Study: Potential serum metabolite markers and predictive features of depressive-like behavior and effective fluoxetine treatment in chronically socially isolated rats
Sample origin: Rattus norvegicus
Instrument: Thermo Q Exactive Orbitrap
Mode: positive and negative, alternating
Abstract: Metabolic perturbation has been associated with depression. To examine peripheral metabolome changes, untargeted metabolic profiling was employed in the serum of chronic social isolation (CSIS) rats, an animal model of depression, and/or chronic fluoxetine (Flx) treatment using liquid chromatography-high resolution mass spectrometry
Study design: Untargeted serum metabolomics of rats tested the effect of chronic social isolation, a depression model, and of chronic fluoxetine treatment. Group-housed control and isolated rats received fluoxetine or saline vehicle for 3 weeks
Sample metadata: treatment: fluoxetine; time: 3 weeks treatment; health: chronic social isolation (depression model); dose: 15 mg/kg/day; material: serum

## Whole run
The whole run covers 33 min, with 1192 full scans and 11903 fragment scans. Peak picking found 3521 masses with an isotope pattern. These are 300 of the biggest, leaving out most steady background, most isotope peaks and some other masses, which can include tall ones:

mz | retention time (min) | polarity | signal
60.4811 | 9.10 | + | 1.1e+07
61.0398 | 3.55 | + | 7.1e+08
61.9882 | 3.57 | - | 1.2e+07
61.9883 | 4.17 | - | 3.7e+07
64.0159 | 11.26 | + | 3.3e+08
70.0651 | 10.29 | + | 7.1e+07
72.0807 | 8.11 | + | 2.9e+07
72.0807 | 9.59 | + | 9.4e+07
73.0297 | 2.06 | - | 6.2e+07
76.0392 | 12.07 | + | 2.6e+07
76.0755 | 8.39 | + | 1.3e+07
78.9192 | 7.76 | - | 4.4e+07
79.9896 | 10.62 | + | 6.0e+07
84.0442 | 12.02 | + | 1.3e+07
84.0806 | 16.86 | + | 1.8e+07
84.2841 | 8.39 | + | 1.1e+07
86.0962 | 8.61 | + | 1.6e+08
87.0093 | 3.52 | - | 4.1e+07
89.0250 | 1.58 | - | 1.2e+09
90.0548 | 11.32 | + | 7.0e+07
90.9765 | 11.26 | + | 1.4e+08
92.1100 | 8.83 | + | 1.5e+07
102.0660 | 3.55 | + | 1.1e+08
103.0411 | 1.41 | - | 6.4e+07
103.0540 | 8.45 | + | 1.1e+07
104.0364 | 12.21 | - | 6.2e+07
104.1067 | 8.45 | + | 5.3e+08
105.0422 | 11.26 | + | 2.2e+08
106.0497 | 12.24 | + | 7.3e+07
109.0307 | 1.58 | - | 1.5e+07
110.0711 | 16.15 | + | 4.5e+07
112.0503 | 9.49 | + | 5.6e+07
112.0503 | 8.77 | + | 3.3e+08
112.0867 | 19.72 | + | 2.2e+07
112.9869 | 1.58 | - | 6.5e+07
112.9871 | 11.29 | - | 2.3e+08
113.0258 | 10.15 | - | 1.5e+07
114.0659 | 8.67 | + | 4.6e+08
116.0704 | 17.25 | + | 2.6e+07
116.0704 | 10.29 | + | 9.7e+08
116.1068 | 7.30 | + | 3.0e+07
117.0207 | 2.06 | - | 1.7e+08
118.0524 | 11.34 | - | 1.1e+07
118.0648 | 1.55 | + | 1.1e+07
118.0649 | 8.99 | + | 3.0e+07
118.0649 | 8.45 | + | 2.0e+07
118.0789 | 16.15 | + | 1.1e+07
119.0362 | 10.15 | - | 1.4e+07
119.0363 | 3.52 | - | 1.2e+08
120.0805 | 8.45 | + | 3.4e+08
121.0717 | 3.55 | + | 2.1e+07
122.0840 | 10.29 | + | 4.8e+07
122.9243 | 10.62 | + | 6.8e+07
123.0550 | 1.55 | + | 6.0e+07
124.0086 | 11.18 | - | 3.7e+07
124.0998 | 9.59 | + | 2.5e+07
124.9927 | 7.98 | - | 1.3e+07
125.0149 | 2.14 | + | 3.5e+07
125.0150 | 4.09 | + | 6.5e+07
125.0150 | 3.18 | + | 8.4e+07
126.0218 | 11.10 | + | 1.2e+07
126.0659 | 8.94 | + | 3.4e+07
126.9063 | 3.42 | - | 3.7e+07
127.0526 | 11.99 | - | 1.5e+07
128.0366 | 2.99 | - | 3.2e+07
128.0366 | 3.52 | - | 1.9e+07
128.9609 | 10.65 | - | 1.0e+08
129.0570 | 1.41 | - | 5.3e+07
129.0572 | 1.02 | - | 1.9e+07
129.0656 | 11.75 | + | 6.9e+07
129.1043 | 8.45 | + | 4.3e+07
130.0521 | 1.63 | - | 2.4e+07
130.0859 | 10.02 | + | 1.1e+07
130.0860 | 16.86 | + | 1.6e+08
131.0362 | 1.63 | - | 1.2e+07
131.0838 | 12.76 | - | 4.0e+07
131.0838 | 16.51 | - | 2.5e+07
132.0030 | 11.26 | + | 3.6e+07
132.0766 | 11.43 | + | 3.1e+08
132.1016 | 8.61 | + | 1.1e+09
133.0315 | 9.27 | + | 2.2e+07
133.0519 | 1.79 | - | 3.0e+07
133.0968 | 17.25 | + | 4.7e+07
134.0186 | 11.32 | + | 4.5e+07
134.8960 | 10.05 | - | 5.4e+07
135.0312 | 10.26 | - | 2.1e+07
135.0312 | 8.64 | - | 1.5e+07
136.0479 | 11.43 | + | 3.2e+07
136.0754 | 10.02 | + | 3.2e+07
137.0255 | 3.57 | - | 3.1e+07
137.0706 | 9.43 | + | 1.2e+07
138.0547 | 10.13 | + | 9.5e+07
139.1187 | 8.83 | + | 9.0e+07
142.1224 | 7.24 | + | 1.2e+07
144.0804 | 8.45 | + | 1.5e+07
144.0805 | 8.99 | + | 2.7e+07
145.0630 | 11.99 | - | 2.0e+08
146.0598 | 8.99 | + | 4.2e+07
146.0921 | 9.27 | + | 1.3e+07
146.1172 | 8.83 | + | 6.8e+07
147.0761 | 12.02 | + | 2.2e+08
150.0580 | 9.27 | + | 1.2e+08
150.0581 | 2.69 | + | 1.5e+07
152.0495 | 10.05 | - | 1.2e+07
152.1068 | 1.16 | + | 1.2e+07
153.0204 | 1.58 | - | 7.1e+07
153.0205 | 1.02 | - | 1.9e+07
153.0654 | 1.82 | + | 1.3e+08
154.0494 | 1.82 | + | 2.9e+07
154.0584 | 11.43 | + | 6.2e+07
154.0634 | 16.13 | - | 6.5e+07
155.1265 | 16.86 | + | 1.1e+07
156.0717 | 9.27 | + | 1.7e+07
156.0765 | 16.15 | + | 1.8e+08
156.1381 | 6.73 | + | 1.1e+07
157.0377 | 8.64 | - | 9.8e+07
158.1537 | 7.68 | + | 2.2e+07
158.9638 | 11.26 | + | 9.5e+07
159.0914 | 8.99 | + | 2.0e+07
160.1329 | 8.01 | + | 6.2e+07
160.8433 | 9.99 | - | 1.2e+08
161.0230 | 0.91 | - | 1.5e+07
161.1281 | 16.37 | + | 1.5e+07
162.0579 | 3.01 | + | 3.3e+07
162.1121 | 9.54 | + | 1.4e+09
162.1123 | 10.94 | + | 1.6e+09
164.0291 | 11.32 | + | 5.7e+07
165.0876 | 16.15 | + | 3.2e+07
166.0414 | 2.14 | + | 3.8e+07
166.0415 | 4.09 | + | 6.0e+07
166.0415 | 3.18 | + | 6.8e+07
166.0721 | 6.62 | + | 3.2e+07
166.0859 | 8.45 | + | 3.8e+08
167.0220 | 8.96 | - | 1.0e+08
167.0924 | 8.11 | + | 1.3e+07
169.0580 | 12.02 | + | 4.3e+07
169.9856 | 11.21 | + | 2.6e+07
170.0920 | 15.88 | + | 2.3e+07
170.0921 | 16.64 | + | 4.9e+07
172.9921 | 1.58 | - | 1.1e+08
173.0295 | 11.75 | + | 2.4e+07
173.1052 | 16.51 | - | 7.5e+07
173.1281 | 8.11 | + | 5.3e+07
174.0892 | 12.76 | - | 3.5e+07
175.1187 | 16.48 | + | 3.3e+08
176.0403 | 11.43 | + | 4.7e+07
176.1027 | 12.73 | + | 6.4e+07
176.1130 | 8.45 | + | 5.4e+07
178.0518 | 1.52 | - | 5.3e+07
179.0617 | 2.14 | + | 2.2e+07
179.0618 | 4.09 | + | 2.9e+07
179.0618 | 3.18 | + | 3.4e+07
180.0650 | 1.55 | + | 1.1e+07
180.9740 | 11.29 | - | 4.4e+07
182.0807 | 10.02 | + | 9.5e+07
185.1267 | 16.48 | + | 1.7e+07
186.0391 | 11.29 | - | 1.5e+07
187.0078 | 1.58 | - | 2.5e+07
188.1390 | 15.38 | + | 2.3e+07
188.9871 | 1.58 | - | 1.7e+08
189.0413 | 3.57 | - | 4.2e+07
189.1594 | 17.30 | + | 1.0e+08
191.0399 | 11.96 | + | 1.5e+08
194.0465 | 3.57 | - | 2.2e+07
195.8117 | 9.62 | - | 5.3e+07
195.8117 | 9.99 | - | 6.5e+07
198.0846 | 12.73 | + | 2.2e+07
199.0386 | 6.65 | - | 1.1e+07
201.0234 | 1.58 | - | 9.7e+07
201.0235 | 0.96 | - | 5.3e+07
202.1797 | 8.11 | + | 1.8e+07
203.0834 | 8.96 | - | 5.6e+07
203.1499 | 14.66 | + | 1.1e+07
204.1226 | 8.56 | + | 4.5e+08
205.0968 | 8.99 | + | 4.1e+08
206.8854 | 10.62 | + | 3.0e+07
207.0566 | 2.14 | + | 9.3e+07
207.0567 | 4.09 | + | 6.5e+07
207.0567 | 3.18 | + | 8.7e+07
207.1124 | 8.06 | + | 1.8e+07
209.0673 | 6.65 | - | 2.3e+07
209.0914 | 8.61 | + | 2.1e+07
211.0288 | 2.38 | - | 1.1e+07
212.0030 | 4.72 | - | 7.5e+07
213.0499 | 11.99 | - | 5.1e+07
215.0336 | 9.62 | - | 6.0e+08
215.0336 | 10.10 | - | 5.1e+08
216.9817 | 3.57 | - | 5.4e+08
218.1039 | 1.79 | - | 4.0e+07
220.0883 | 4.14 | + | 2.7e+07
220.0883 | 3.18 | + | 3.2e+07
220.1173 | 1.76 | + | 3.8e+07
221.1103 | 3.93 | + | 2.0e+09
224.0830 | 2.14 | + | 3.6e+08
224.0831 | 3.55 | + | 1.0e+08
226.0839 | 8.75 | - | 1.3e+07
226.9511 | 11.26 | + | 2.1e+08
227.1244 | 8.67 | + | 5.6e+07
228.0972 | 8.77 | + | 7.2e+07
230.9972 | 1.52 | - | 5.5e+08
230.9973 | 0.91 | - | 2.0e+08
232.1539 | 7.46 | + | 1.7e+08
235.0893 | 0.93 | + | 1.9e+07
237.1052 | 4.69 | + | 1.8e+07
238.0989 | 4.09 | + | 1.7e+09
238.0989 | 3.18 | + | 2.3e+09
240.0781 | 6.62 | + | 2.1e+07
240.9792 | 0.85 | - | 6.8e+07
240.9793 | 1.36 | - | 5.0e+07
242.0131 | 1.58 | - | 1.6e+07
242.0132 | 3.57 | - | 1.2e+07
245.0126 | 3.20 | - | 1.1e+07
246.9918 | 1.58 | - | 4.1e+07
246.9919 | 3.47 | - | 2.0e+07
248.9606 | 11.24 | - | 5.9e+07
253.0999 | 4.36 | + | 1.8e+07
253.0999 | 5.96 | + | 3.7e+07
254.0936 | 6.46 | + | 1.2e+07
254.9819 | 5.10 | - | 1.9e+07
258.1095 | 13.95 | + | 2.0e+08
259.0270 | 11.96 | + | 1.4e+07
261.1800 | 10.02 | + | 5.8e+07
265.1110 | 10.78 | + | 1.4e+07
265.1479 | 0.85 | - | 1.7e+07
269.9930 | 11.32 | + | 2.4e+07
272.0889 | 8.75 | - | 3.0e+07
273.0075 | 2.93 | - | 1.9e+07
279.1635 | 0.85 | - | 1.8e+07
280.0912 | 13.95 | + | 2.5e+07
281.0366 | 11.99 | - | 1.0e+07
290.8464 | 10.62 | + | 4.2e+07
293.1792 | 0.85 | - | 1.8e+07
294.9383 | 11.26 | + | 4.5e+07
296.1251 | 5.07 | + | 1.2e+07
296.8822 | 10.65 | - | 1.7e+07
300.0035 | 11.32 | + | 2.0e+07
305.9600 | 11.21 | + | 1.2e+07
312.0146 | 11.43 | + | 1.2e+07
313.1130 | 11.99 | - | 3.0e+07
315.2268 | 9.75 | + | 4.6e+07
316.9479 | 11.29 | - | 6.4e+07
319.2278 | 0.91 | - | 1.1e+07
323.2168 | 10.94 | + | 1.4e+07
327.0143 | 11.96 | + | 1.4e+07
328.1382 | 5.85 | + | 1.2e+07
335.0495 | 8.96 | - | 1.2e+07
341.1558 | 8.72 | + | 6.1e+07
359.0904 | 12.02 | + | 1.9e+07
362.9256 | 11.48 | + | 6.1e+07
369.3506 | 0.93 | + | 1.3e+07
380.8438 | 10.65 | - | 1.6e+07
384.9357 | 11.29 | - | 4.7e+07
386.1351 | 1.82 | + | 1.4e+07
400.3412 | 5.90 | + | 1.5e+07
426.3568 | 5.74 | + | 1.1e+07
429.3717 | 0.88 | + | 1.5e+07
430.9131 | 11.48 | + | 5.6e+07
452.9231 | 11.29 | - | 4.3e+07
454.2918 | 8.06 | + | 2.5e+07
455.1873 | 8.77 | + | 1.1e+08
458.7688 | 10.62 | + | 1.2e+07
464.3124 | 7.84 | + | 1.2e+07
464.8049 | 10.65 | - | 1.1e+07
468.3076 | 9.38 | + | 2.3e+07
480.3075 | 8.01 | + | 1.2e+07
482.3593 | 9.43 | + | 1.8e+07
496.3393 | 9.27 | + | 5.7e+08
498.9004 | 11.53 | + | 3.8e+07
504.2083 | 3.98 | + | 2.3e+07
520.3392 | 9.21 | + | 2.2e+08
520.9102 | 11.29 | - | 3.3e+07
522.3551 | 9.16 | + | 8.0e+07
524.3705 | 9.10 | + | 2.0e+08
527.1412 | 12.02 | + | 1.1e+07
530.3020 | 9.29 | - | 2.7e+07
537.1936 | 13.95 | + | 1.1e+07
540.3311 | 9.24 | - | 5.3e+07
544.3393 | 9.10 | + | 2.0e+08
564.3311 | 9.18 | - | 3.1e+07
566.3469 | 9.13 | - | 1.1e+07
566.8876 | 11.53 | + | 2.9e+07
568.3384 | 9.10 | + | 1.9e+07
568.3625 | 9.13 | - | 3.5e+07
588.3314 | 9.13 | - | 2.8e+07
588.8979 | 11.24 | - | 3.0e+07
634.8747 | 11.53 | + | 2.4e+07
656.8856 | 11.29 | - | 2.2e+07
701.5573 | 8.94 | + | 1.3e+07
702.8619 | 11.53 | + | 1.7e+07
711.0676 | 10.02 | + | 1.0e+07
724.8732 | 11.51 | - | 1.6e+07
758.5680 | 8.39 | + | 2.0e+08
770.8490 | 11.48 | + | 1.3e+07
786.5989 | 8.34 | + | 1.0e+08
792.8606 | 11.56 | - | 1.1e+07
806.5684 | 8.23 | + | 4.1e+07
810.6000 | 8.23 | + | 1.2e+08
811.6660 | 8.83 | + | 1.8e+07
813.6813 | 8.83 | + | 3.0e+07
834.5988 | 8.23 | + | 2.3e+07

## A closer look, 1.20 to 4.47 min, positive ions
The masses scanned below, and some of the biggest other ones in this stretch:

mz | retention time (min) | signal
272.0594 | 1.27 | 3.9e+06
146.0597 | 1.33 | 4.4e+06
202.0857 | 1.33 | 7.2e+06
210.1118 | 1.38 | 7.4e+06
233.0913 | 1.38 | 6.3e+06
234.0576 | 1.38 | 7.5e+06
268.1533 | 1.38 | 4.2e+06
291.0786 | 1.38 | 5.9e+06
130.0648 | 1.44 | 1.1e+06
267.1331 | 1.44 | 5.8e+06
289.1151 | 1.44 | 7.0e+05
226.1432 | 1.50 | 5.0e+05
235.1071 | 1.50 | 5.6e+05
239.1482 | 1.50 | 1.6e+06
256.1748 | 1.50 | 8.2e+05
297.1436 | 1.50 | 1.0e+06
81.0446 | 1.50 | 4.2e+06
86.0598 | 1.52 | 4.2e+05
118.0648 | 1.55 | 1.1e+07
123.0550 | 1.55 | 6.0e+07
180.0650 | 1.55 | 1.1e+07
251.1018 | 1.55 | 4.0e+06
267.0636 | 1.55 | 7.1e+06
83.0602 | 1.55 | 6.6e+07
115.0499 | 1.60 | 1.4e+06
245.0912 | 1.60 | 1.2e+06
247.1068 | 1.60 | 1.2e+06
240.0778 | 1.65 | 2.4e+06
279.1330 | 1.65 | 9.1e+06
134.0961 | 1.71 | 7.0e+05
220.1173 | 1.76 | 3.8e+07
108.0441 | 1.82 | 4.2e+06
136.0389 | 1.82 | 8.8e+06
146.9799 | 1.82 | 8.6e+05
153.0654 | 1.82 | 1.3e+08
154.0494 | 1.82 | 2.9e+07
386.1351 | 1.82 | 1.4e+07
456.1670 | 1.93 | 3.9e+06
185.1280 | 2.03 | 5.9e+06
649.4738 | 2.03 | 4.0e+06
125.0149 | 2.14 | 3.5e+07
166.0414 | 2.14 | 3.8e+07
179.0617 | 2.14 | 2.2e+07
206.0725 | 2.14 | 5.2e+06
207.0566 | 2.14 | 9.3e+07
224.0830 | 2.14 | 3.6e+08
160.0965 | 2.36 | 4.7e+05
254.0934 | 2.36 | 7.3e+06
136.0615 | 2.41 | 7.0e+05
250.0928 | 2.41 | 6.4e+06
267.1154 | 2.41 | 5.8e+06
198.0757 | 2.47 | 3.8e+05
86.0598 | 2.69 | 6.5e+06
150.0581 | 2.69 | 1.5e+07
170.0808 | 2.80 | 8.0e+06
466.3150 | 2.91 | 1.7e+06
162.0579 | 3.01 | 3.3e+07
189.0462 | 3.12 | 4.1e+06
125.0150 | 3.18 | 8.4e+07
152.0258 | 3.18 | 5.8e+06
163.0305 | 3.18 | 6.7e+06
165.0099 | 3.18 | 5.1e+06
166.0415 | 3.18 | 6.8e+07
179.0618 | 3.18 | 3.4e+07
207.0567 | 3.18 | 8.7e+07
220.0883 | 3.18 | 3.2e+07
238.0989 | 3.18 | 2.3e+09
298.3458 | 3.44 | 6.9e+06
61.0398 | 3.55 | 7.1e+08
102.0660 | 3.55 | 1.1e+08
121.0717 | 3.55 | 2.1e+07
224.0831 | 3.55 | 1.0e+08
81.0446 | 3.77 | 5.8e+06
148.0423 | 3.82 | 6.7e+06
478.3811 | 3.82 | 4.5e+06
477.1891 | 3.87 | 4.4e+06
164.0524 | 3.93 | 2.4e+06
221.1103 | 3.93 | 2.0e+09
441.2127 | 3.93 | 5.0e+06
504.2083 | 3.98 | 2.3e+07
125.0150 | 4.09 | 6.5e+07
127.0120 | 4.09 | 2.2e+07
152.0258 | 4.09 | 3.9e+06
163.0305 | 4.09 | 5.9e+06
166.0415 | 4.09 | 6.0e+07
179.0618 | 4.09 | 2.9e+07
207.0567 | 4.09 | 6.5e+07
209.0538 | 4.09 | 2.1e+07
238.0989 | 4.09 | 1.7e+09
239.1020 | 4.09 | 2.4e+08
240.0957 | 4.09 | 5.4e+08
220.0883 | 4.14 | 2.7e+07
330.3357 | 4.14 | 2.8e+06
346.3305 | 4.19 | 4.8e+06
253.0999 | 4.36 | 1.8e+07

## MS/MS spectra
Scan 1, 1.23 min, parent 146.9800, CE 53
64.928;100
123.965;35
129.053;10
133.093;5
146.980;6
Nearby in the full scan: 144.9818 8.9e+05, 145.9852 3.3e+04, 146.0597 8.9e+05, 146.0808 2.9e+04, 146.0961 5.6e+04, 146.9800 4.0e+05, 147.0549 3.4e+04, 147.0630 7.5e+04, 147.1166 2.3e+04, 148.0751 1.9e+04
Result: Reads as inorganic or metal-containing ion. (p = 0.65)

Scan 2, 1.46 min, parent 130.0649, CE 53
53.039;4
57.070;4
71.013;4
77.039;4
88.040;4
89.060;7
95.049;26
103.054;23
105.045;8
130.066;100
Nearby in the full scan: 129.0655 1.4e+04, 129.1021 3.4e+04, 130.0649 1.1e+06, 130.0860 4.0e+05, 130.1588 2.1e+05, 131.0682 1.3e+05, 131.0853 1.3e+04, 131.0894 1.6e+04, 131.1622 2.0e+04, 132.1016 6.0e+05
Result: Composition C9H8N+; not identified further.

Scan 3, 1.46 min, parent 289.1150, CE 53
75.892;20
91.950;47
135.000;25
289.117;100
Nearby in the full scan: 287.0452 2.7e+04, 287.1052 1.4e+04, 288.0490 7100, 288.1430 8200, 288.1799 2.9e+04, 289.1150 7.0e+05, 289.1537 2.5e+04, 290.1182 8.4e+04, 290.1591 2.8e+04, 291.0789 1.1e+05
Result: Best ion formula, uncertain: C13H18N2NaO4+. This ion alone may not settle the call.

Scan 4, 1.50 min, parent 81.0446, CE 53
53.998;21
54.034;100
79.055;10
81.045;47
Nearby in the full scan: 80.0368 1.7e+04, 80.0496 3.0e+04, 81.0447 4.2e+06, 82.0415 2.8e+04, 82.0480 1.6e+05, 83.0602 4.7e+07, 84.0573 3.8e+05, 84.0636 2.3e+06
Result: Composition C4H5N2+; not identified further. This scan alone may not settle the call. (p = 0.97).
Chance of each structure for C4H4N2 [M+H]+:
Pyrimidine, c1cncnc1: 0.13
Pyrazine, c1cnccn1: 0.07
something else: 0.80
Fragment ions:
54.034: C3H4N+ (HCN lost)
81.045: C4H5N2+ precursor

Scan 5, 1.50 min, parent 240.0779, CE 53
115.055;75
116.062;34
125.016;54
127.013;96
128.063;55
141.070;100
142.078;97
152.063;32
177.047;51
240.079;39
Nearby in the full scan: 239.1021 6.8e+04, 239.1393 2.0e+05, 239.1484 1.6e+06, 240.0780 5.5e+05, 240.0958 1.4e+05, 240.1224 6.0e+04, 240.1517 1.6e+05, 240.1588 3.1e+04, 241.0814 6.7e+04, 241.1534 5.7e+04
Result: [M+H]+ of C12H14ClNO2; best candidate, uncertain: Hydroxynorketamine, NC1(c2ccccc2Cl)CCCC(O)C1=O. (p = 0.62). Class: Benzene and substituted derivatives.
Chance of each structure for C12H14ClNO2 [M+H]+:
Hydroxynorketamine, NC1(c2ccccc2Cl)CCCC(O)C1=O: 0.62
2-amino-2-(2-chlorophenyl)-5-hydroxycyclohexan-1-one, NC1(c2ccccc2Cl)CCC(O)CC1=O: 0.07
something else: 0.31
Fragment ions:
115.055: C9H7+
116.062: C9H8+•
125.016: C7H6Cl+
128.063: C10H8+•
141.070: C11H9+
142.078: C11H10+•
152.063: C12H8+•
177.047: C11H10Cl+ (CH5NO2 lost)
240.079: C12H15ClNO2+ precursor

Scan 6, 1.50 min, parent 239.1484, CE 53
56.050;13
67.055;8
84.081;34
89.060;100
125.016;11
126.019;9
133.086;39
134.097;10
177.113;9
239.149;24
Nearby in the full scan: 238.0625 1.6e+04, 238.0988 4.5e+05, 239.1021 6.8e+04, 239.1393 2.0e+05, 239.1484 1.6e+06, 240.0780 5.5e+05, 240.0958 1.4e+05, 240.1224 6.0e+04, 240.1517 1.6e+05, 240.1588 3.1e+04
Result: No confident formula. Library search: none.

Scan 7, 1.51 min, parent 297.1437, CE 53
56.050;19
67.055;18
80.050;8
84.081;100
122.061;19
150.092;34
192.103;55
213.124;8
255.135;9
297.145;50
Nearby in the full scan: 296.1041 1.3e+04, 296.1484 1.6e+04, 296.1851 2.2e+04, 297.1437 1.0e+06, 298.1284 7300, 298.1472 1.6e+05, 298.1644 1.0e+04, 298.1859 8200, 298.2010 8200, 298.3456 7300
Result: Likely formula C14H20N2O5 ([M+H]+, ion C14H21N2O5+). (p = 0.89). Class: Carboxylic acids and derivatives.
Fragment ions:
56.050: C3H6N+
67.055: C5H7+
80.050: C5H6N+
84.081: C5H10N+
122.061: C7H8NO+
150.092: C9H12NO+
192.103: C11H14NO2+
213.124: C10H17N2O3+ (C4H4O2 lost)
255.135: C12H19N2O4+ (C2H2O lost)
297.145: C14H21N2O5+ precursor

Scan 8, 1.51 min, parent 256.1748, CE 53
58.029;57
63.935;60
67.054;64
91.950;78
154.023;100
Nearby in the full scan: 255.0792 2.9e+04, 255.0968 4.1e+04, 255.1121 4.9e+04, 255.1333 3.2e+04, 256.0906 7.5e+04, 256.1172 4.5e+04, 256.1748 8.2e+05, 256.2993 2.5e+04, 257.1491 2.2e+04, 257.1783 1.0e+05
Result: Best ion formula, uncertain: C10H26NO6+. This scan alone may not settle the call. Some main peaks are unassigned, so the spectrum may be mixed.

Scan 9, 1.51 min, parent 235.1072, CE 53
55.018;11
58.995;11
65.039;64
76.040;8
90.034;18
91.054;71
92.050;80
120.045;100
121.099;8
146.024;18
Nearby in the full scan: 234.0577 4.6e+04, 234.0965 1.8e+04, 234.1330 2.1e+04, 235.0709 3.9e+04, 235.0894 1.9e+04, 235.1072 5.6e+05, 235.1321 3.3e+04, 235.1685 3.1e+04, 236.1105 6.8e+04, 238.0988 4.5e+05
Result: Best ion formula, uncertain: C12H15N2O3+. (p = 0.60).
Fragment ions:
55.018: C3H3O+
65.039: C5H5+
76.040: C2H6NO2+
90.034: C6H4N+
91.054: C7H7+
92.050: C6H6N+
120.045: C7H6NO+

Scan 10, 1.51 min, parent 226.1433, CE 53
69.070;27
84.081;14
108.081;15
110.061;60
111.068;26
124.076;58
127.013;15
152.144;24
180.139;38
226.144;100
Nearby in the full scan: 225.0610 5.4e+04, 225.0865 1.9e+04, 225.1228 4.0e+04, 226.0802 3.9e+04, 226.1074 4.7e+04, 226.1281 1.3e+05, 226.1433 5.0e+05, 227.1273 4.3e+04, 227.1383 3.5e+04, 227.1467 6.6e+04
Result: Likely formula C12H19NO3 ([M+H]+, ion C12H20NO3+). (p = 0.88). Class: Carboxylic acids and derivatives.
Chance of each structure for C12H19NO3 [M+H]+:
C=CC12CCC(=O)N1C(C(C)(C)C)OC2O: 0.10
something else: 0.90
Fragment ions:
69.070: C5H9+
84.081: C5H10N+
108.081: C7H10N+
110.061: C6H8NO+
124.076: C7H10NO+
152.144: C10H18N+ (C2H2O3 lost)
180.139: C11H18NO+ (CH2O2 lost)
226.144: C12H20NO3+ precursor

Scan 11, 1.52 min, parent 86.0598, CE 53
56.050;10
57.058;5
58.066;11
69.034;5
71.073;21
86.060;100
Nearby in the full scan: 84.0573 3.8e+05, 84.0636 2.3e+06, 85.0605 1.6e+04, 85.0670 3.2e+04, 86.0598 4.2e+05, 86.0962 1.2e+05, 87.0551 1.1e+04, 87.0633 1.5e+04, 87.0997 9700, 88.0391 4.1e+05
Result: Likely formula C4H7NO ([M+H]+, ion C4H8NO+). (p = 0.87).
Chance of each structure for C4H7NO [M+H]+:
2-Pyrrolidinone, OC1=NCCC1: 0.13
1-(aziridin-1-yl)ethanone, CC(=O)N1CC1: 0.04
something else: 0.83
Fragment ions:
56.050: C3H6N+ (CH2O lost)
58.066: C3H8N+ (CO lost)
69.034: C4H5O+ (NH3 lost)
86.060: C4H8NO+ precursor

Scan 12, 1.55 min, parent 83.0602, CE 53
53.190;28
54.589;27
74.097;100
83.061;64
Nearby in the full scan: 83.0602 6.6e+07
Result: Best ion formula, uncertain: C4H7N2+. This scan alone may not settle the call. Some main peaks are unassigned, so the spectrum may be mixed.

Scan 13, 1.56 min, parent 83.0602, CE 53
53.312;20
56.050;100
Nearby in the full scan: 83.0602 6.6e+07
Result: Likely formula C4H6N2 ([M+H]+, ion C4H7N2+). This scan alone may not settle the call. (p = 0.71).
Chance of each structure for C4H6N2 [M+H]+:
Fomepizole, Cc1cn[nH]c1: 0.37
1-Methylimidazole, Cn1ccnc1: 0.10
4-methylimidazole, Cc1cnc[nH]1: 0.04
something else: 0.49
Fragment ions:
56.050: C3H6N+ (HCN lost)

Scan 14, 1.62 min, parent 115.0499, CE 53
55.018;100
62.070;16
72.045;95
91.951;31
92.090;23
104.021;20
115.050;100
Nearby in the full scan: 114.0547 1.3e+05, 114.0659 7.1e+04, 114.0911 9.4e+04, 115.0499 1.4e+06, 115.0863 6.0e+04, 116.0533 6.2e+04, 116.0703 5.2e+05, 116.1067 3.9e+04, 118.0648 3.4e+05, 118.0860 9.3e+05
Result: Composition C4H7N2O2+; not identified further. (p = 1.00).
Chance of each structure for C4H6N2O2 [M+H]+:
5,6-Dihydrouracil, O=C1CCNC(=O)N1: 0.15
N-carbamoylprop-2-enamide, C=CC(=O)NC(N)=O: 0.04
something else: 0.81
Fragment ions:
55.018: C3H3O+ (CH4N2O lost)
72.045: C3H6NO+ (HNCO lost)
115.050: C4H7N2O2+ precursor

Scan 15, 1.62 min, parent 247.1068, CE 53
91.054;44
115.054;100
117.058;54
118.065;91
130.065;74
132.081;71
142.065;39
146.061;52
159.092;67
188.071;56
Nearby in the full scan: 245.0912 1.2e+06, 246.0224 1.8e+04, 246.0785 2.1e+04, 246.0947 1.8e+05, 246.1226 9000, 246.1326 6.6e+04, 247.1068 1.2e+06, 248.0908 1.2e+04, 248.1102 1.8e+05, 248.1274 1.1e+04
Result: [M+H]+, C13H14N2O3, CC(=O)NC(Cc1c[nH]c2ccccc12)C(=O)O, N-Acetyltryptophan [level 2] Isomers are not excluded. Belongs to Carboxylic acids and derivatives.
Fragment ions:
91.054: C7H7+
115.054: C9H7+
117.058: C8H7N+•
118.065: C8H8N+ (piece *c1c[nH]c2ccccc12)
130.065: C9H8N+ indolylmethyl (quinolinium)
132.081: C9H10N+ (piece *Cc1c[nH]c2ccccc12)
142.065: C10H8N+
146.061: C9H8NO+
159.092: C10H11N2+ tryptophan immonium
188.071: C11H10NO2+ (piece *C(Cc1c[nH]c2ccccc12)C(=O)O)

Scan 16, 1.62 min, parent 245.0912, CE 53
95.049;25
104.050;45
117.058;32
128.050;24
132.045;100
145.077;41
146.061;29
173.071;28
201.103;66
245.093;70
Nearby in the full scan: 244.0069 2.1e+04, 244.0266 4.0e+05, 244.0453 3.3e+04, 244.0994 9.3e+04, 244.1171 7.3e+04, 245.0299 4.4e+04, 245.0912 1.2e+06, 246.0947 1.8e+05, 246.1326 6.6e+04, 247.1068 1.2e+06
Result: Best ion formula, uncertain: C13H13N2O3+. (p = 0.84).
Fragment ions:
95.049: C6H7O+
104.050: C7H6N+
117.058: C8H7N+•
128.050: C9H6N+
132.045: C8H6NO+
145.077: C9H9N2+
146.061: C9H8NO+ (C4H5NO2 lost)
173.071: C10H9N2O+ (C3H4O2 lost)
201.103: C12H13N2O+ (CO2 lost)
245.093: C13H13N2O3+ precursor

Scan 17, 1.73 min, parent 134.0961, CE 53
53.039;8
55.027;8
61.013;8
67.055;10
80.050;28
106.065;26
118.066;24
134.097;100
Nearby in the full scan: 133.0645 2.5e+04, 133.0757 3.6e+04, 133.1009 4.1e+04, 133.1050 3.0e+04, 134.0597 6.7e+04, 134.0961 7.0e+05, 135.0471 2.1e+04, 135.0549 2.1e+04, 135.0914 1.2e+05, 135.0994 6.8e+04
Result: Composition C9H12N+; not identified further. (p = 0.99).
Fragment ions:
53.039: C4H5+ (C5H7N lost)
67.055: C5H7+ (C4H5N lost)
80.050: C5H6N+ (C4H6 lost)
106.065: C7H8N+ (C2H4 lost)
118.066: C8H8N+ (CH4 lost)
134.097: C9H12N+ precursor

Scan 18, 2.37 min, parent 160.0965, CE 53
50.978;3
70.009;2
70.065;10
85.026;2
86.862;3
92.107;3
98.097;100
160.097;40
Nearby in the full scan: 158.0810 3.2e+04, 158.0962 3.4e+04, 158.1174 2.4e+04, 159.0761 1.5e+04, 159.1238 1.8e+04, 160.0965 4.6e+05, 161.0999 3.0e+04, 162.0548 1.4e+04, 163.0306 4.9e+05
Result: Composition C7H14NO3+; not identified further. (p = 0.97).
Fragment ions:
70.065: C4H8N+ (C3H6O3 lost)
98.097: C6H12N+ (CH2O3 lost)
160.097: C7H14NO3+ precursor

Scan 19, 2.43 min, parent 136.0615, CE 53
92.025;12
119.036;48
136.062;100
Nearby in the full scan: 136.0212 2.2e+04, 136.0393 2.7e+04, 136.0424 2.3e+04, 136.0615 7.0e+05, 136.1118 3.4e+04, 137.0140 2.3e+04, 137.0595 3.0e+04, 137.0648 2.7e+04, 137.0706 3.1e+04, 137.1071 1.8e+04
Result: Composition C5H6N5+; not identified further. (p = 1.00).
Fragment ions:
92.025: C4H2N3+ (CH4N2 lost)
119.036: C5H3N4+ (NH3 lost)
136.062: C5H6N5+ precursor

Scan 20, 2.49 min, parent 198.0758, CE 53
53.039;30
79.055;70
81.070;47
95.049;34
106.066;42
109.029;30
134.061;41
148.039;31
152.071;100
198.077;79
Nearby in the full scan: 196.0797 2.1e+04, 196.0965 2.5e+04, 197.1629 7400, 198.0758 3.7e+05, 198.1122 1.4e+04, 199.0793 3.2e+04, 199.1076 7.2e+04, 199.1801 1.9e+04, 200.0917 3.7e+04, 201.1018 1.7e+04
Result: Likely formula C9H11NO4 ([M+H]+, ion C9H12NO4+). (p = 0.77).
Chance of each structure for C9H11NO4 [M+H]+:
dopa, NC(Cc1ccc(O)c(O)c1)C(=O)O: 0.07
2-(4-hydroxy-3,5-dimethyl-6-oxo-1H-pyridin-2-yl)acetic acid, Cc1c(O)nc(CC(=O)O)c(C)c1O: 0.05
CC=C1C=C(C(=O)O)NC(C(=O)O)C1 (in silico): 0.04
something else: 0.84
Fragment ions:
53.039: C4H5+
79.055: C6H7+
81.070: C6H9+
95.049: C6H7O+
106.066: C7H8N+ (C2H4O4 lost)
109.029: C6H5O2+ (C3H7NO2 lost)
134.061: C8H8NO+ (CH2O2 + H2O lost)
148.039: C8H6NO2+
152.071: C8H10NO2+ (CH2O2 lost)
198.077: C9H12NO4+ precursor

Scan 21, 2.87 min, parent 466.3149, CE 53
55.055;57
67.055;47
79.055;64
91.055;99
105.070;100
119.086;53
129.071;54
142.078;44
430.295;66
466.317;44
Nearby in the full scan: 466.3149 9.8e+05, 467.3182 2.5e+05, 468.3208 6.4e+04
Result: Level 3: C26H43NO6 | [M+H]+ | glycocholic acid or isomer | CC(CCC(=O)NCC(=O)O)C1CCC2C3C(O)CC4CC(O)CCC4(C)C3CC(O)C12C.
Fragment ions:
55.055: C4H7+
67.055: C5H7+
79.055: C6H7+
91.055: C7H7+
105.070: C8H9+
119.086: C9H11+
129.071: C10H9+
142.078: C11H10+•
466.317: C26H44NO6+ precursor

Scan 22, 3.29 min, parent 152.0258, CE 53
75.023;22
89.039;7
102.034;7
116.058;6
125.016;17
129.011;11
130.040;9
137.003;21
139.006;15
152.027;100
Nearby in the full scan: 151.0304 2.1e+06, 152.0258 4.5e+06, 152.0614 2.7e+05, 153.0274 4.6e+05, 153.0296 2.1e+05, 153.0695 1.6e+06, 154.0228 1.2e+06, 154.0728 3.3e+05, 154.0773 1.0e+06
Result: Precursor ion composition C8H7ClN+; no structure assigned.
Fragment ions:
89.039: C7H5+ (CH2ClN lost)
102.034: C7H4N+ (CH3Cl lost)
125.016: C7H6Cl+ (HCN lost)
137.003: C7H4ClN+•
152.027: C8H7ClN+ precursor

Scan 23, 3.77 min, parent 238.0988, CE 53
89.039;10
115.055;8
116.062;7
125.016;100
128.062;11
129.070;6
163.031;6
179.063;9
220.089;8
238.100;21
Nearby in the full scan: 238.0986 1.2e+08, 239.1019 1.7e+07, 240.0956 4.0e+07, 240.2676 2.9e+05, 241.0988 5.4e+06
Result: Level 2: Ketamine | C13H16ClNO | [M+H]+ | CNC1(c2ccccc2Cl)CCCCC1=O Regioisomers cannot be ruled out by MS2. Class: Benzenoids > Benzene and substituted derivatives.
Fragment ions:
89.039: C7H5+
115.055: C9H7+
125.016: C7H6Cl+ chlorobenzyl
128.062: C10H8+•
129.070: C10H9+
163.031: C10H8Cl+ (C3H9NO lost)
238.100: C13H17ClNO+ precursor

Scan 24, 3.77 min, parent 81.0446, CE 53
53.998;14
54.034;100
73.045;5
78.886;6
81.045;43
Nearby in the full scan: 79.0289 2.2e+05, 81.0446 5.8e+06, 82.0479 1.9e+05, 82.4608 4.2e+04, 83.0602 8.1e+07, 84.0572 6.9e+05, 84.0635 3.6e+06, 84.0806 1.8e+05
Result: Composition C4H5N2+; not identified further. (p = 0.99).
Chance of each structure for C4H4N2 [M+H]+:
Pyrimidine, c1cncnc1: 0.14
Pyrazine, c1cnccn1: 0.08
something else: 0.78
Fragment ions:
54.034: C3H4N+ (HCN lost)
81.045: C4H5N2+ precursor

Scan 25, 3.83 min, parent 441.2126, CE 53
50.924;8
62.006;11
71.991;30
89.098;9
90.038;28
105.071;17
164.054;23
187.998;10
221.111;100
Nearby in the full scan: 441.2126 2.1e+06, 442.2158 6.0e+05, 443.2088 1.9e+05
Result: Composition C24H33N4S2+; not identified further. (p = 0.96). Class: Benzene and substituted derivatives.
Fragment ions:
62.006: CH4NS+
71.991: C2H2NS+
90.038: C3H8NS+
105.071: C8H9+
164.054: C9H10NS+
221.111: C12H17N2S+

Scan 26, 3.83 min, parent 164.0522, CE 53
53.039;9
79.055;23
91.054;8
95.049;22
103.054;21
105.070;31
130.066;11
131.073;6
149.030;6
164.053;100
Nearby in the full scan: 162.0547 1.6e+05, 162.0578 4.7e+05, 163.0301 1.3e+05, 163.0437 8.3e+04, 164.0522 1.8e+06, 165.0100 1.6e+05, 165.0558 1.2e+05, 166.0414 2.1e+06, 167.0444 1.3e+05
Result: Likely formula C9H9NS ([M+H]+, ion C9H10NS+). (p = 0.97).
Chance of each structure for C9H9NS [M+H]+:
2-isothiocyanato-1,3-dimethylbenzene, Cc1cccc(C)c1N=C=S: 0.07
Phenethyl isothiocyanate, S=C=NCCc1ccccc1: 0.04
1-isothiocyanato-2,4-dimethylbenzene, Cc1ccc(N=C=S)c(C)c1: 0.03
1-isothiocyanato-2,3-dimethylbenzene, Cc1cccc(N=C=S)c1C: 0.03
something else: 0.83
Fragment ions:
53.039: C4H5+
79.055: C6H7+ (C3H3NS lost)
91.054: C7H7+ (C2H3NS lost)
103.054: C8H7+ (CH3NS lost)
105.070: C8H9+ (CHNS lost)
130.066: C9H8N+ (H2S lost)
131.073: C9H9N+•
149.030: C8H7NS+•
164.053: C9H10NS+ precursor

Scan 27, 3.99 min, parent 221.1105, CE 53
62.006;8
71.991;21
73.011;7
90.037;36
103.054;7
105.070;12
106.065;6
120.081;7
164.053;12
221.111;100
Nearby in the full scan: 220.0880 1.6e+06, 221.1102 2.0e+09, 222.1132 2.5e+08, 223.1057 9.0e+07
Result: [M+H]+, C12H16N2S, c1(C)cccc(C)c1NC1=NCCCS1, Xylazine [level 2]. Class: Benzenoids > Benzene and substituted derivatives.
Fragment ions:
62.006: CH4NS+
71.991: C2H2NS+
73.011: C3H5S+
90.037: C3H8NS+
103.054: C8H7+
105.070: C8H9+ (piece *c1c(C)cccc1C)
106.065: C7H8N+
120.081: C8H10N+ (piece *Nc1c(C)cccc1C)
164.053: C9H10NS+ (C3H7N lost)
221.111: C12H17N2S+ precursor

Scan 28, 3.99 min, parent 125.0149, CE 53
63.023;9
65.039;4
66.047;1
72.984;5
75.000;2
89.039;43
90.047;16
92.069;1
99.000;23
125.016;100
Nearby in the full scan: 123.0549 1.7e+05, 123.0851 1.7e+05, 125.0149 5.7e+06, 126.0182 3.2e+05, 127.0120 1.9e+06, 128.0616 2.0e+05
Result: Composition C7H6Cl+; not identified further. (p = 0.99).
Fragment ions:
63.023: C5H3+ (C2H3Cl lost)
65.039: C5H5+ (C2HCl lost)
72.984: C3H2Cl+ (C4H4 lost)
75.000: C3H4Cl+ (C4H2 lost)
89.039: C7H5+ (HCl lost)
90.047: C7H6+•
99.000: C5H4Cl+ (C2H2 lost)
125.016: C7H6Cl+ precursor

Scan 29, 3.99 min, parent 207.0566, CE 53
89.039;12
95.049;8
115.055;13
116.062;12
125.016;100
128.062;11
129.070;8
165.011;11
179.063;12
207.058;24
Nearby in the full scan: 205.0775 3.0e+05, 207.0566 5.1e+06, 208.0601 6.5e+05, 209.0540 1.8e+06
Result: Composition C12H12ClO+; not identified further. (p = 0.99).
Chance of each structure for C12H13ClO2 [M+H-H2O]+:
2-(2-chlorophenyl)-2-hydroxycyclohexan-1-one, O=C1CCCCC1(O)c1ccccc1Cl: 0.15
something else: 0.85
Fragment ions:
89.039: C7H5+
95.049: C6H7O+
115.055: C9H7+ (C3H5ClO lost)
116.062: C9H8+•
125.016: C7H6Cl+ (C5H6O lost)
128.062: C10H8+•
129.070: C10H9+ (C2H3ClO lost)
165.011: C9H6ClO+ (C3H6 lost)
179.063: C11H12Cl+ (CO lost)
207.058: C12H12ClO+ precursor

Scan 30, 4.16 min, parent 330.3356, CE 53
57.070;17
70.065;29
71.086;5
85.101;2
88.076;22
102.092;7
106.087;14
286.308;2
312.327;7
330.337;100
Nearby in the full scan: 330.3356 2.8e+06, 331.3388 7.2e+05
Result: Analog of Lauryldiethanolamine (CCCCCCCCCCCCN(CCO)CCO); mass difference +56.0626, +C4H8. (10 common, 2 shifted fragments) So [M+H]+ of C20H43NO2. Reads as C4H8 more (longer chain).
Fragment ions:
57.070: C4H9+
70.065: C4H8N+
71.086: C5H11+
85.101: C6H13+
88.076: C4H10NO+
102.092: C5H12NO+
106.087: C4H12NO2+
312.327: C20H42NO+ (H2O lost)
330.337: C20H44NO2+ precursor

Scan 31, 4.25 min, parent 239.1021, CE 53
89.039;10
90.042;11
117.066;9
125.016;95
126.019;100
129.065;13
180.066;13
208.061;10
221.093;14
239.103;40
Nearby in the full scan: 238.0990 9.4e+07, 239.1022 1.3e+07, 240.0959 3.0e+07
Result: Best ion formula, uncertain: C11H15N2O4+. This scan alone may not settle the call. (p = 0.81).
Fragment ions:
89.039: C7H5+
117.066: C4H9N2O2+
126.019: C5H4NO3+
180.066: C9H10NO3+ (C2H5NO lost)
208.061: C10H10NO4+ (CH5N lost)
221.093: C11H13N2O3+ (H2O lost)
239.103: C11H15N2O4+ precursor

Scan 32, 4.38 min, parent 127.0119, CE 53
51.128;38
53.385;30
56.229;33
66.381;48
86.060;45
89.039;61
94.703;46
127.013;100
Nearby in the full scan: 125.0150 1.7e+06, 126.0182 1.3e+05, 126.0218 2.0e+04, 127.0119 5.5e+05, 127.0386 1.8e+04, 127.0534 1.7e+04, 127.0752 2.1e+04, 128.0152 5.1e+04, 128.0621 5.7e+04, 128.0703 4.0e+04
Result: Composition C7H6Cl+; not identified further. The selected precursor is its M+2 isotope peak.

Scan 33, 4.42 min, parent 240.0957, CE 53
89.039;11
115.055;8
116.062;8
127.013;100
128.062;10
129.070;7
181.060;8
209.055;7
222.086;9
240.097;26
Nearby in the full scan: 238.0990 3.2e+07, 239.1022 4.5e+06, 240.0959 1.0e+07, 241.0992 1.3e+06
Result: Composition C13H17ClNO+; not identified further. The selected precursor is its M+2 isotope peak.

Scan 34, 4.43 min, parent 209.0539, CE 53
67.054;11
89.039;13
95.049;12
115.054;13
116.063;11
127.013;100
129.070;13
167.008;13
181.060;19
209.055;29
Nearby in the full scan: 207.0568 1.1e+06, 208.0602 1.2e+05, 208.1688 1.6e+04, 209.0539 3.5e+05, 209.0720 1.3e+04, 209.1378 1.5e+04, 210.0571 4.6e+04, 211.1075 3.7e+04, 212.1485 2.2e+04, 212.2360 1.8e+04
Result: Composition C12H12ClO+; not identified further. The selected precursor is its M+2 isotope peak.

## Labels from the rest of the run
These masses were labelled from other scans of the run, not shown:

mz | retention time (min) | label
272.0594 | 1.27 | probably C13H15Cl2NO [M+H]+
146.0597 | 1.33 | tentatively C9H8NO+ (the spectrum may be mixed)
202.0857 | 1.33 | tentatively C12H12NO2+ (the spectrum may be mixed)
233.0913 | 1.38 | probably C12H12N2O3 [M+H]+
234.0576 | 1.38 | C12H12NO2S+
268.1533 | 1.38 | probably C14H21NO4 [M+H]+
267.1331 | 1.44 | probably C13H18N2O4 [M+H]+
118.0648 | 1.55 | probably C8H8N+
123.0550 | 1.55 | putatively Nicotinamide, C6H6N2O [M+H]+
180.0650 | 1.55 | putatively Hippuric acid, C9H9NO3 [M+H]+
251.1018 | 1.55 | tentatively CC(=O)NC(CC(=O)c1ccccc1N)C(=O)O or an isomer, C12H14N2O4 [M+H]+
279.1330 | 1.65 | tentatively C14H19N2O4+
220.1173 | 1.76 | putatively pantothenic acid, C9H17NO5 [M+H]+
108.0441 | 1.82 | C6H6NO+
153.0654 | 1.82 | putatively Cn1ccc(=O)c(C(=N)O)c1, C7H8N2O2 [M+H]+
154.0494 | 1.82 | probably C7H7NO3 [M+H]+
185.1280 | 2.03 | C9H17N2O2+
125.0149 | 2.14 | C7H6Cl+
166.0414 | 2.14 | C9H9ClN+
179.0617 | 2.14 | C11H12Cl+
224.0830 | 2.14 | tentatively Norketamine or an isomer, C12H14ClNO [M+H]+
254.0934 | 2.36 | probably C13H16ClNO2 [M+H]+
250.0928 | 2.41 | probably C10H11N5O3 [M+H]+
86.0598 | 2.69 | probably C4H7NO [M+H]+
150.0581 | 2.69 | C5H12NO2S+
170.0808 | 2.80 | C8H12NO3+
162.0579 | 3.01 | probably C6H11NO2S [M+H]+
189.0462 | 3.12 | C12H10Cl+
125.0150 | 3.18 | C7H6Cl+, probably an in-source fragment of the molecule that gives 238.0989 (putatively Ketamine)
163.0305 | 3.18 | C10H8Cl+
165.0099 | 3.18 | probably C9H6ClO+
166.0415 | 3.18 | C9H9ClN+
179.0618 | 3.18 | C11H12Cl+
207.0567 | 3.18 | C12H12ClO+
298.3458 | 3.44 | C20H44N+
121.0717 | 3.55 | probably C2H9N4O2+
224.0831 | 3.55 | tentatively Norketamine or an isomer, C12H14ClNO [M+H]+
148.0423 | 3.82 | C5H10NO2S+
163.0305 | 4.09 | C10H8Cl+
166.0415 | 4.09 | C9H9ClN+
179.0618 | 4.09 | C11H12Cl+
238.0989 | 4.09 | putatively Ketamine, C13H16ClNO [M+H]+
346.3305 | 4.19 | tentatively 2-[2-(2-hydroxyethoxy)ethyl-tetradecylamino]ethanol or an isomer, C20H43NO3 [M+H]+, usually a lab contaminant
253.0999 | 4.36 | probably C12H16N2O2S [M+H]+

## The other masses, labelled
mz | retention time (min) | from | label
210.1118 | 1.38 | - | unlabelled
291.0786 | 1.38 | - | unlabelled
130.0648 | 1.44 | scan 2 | probably C9H8N+
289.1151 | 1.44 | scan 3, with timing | probably [M+Na]+ of the molecule that gives 267.1331 (C13H18N2O4)
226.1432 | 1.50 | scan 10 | probably C12H19NO3 [M+H]+
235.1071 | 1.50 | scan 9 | tentatively C12H15N2O3+
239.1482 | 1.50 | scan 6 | unlabelled
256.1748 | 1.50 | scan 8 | tentatively C10H26NO6+ (the spectrum may be mixed)
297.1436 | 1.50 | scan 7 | probably C14H20N2O5 [M+H]+
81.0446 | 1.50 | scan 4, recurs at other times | probably C4H5N2+ (perhaps background, or a peak's tail)
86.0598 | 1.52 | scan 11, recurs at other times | probably C4H7NO [M+H]+ (perhaps background, or a peak's tail)
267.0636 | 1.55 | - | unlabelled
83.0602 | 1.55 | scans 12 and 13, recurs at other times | probably C4H6N2 [M+H]+ (perhaps background, or a peak's tail)
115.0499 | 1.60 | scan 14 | C4H7N2O2+
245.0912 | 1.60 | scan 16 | tentatively C13H13N2O3+
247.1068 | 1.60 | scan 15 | putatively N-Acetyltryptophan, C13H14N2O3 [M+H]+
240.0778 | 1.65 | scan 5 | tentatively Hydroxynorketamine, C12H14ClNO2 [M+H]+
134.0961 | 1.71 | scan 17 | C9H12N+
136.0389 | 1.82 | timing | probably [M+H-H2O]+ of the molecule that gives 154.0494 (C7H7NO3)
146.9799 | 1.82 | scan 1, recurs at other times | probably an inorganic or metal-containing ion (perhaps background, or a peak's tail)
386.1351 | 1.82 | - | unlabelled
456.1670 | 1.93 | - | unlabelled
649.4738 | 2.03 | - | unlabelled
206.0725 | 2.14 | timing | probably [M+H-H2O]+ of the molecule that gives 224.0830 (tentatively Norketamine or an isomer)
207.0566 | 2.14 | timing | probably [M+H-NH3]+ of the molecule that gives 224.0830 (tentatively Norketamine or an isomer)
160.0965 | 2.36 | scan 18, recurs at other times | C7H14NO3+ (perhaps background, or a peak's tail)
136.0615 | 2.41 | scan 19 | C5H6N5+
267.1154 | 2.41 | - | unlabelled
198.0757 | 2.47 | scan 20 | probably C9H11NO4 [M+H]+
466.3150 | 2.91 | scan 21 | tentatively glycocholic acid or an isomer, C26H43NO6 [M+H]+
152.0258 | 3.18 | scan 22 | C8H7ClN+
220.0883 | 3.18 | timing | probably [M+H-H2O]+ of the molecule that gives 238.0989 (putatively Ketamine)
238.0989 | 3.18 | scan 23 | putatively Ketamine, C13H16ClNO [M+H]+
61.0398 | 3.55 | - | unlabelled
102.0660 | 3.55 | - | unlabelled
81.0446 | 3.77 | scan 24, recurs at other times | C4H5N2+ (perhaps background, or a peak's tail)
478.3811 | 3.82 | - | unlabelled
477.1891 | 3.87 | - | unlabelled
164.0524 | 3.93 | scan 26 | probably C9H9NS [M+H]+
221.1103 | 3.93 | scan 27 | putatively Xylazine, C12H16N2S [M+H]+
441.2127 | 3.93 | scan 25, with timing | probably [2M+H]+ of the molecule that gives 221.1103 (putatively Xylazine)
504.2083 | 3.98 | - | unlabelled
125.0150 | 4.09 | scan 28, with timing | C7H6Cl+, probably an in-source fragment of the molecule that gives 207.0567 (C12H12ClO+)
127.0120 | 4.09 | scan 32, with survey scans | probably an isotope peak of 125.0150
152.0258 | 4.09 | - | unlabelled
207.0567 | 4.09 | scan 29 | C12H12ClO+
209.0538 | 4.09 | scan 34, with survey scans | probably an isotope peak of 207.0567
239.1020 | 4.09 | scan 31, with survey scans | probably an isotope peak of 238.0989, and not the ion that its scan alone suggests
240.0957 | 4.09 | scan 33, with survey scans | probably an isotope peak of 238.0989
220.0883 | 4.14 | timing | probably [M+H-H2O]+ of the molecule that gives 238.0989 (putatively Ketamine)
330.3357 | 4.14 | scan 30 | probably C20H43NO2 [M+H]+

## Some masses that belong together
- At 1.44 min, 2 masses probably come from one molecule, C13H18N2O4: 267.1331 [M+H]+ and 289.1151 [M+Na]+.
- At 1.82 min, 2 masses probably come from one molecule, C7H7NO3: 154.0494 [M+H]+ and 136.0389 [M+H-H2O]+.
- At 2.14 min, 3 masses probably come from one molecule, tentatively Norketamine or an isomer (C12H14ClNO): 224.0830 [M+H]+, 206.0725 [M+H-H2O]+ and 207.0566 [M+H-NH3]+.
- At 3.18 min, 3 masses probably come from one molecule, putatively Ketamine (C13H16ClNO): 238.0989 [M+H]+, 220.0883 [M+H-H2O]+ and 125.0150 fragment.
- At 3.93 min, 2 masses probably come from one molecule, putatively Xylazine (C12H16N2S): 221.1103 [M+H]+ and 441.2127 [2M+H]+.
- At 4.09 min, 2 masses probably come from one molecule, putatively Ketamine (C13H16ClNO): 238.0989 [M+H]+ and 220.0883 [M+H-H2O]+.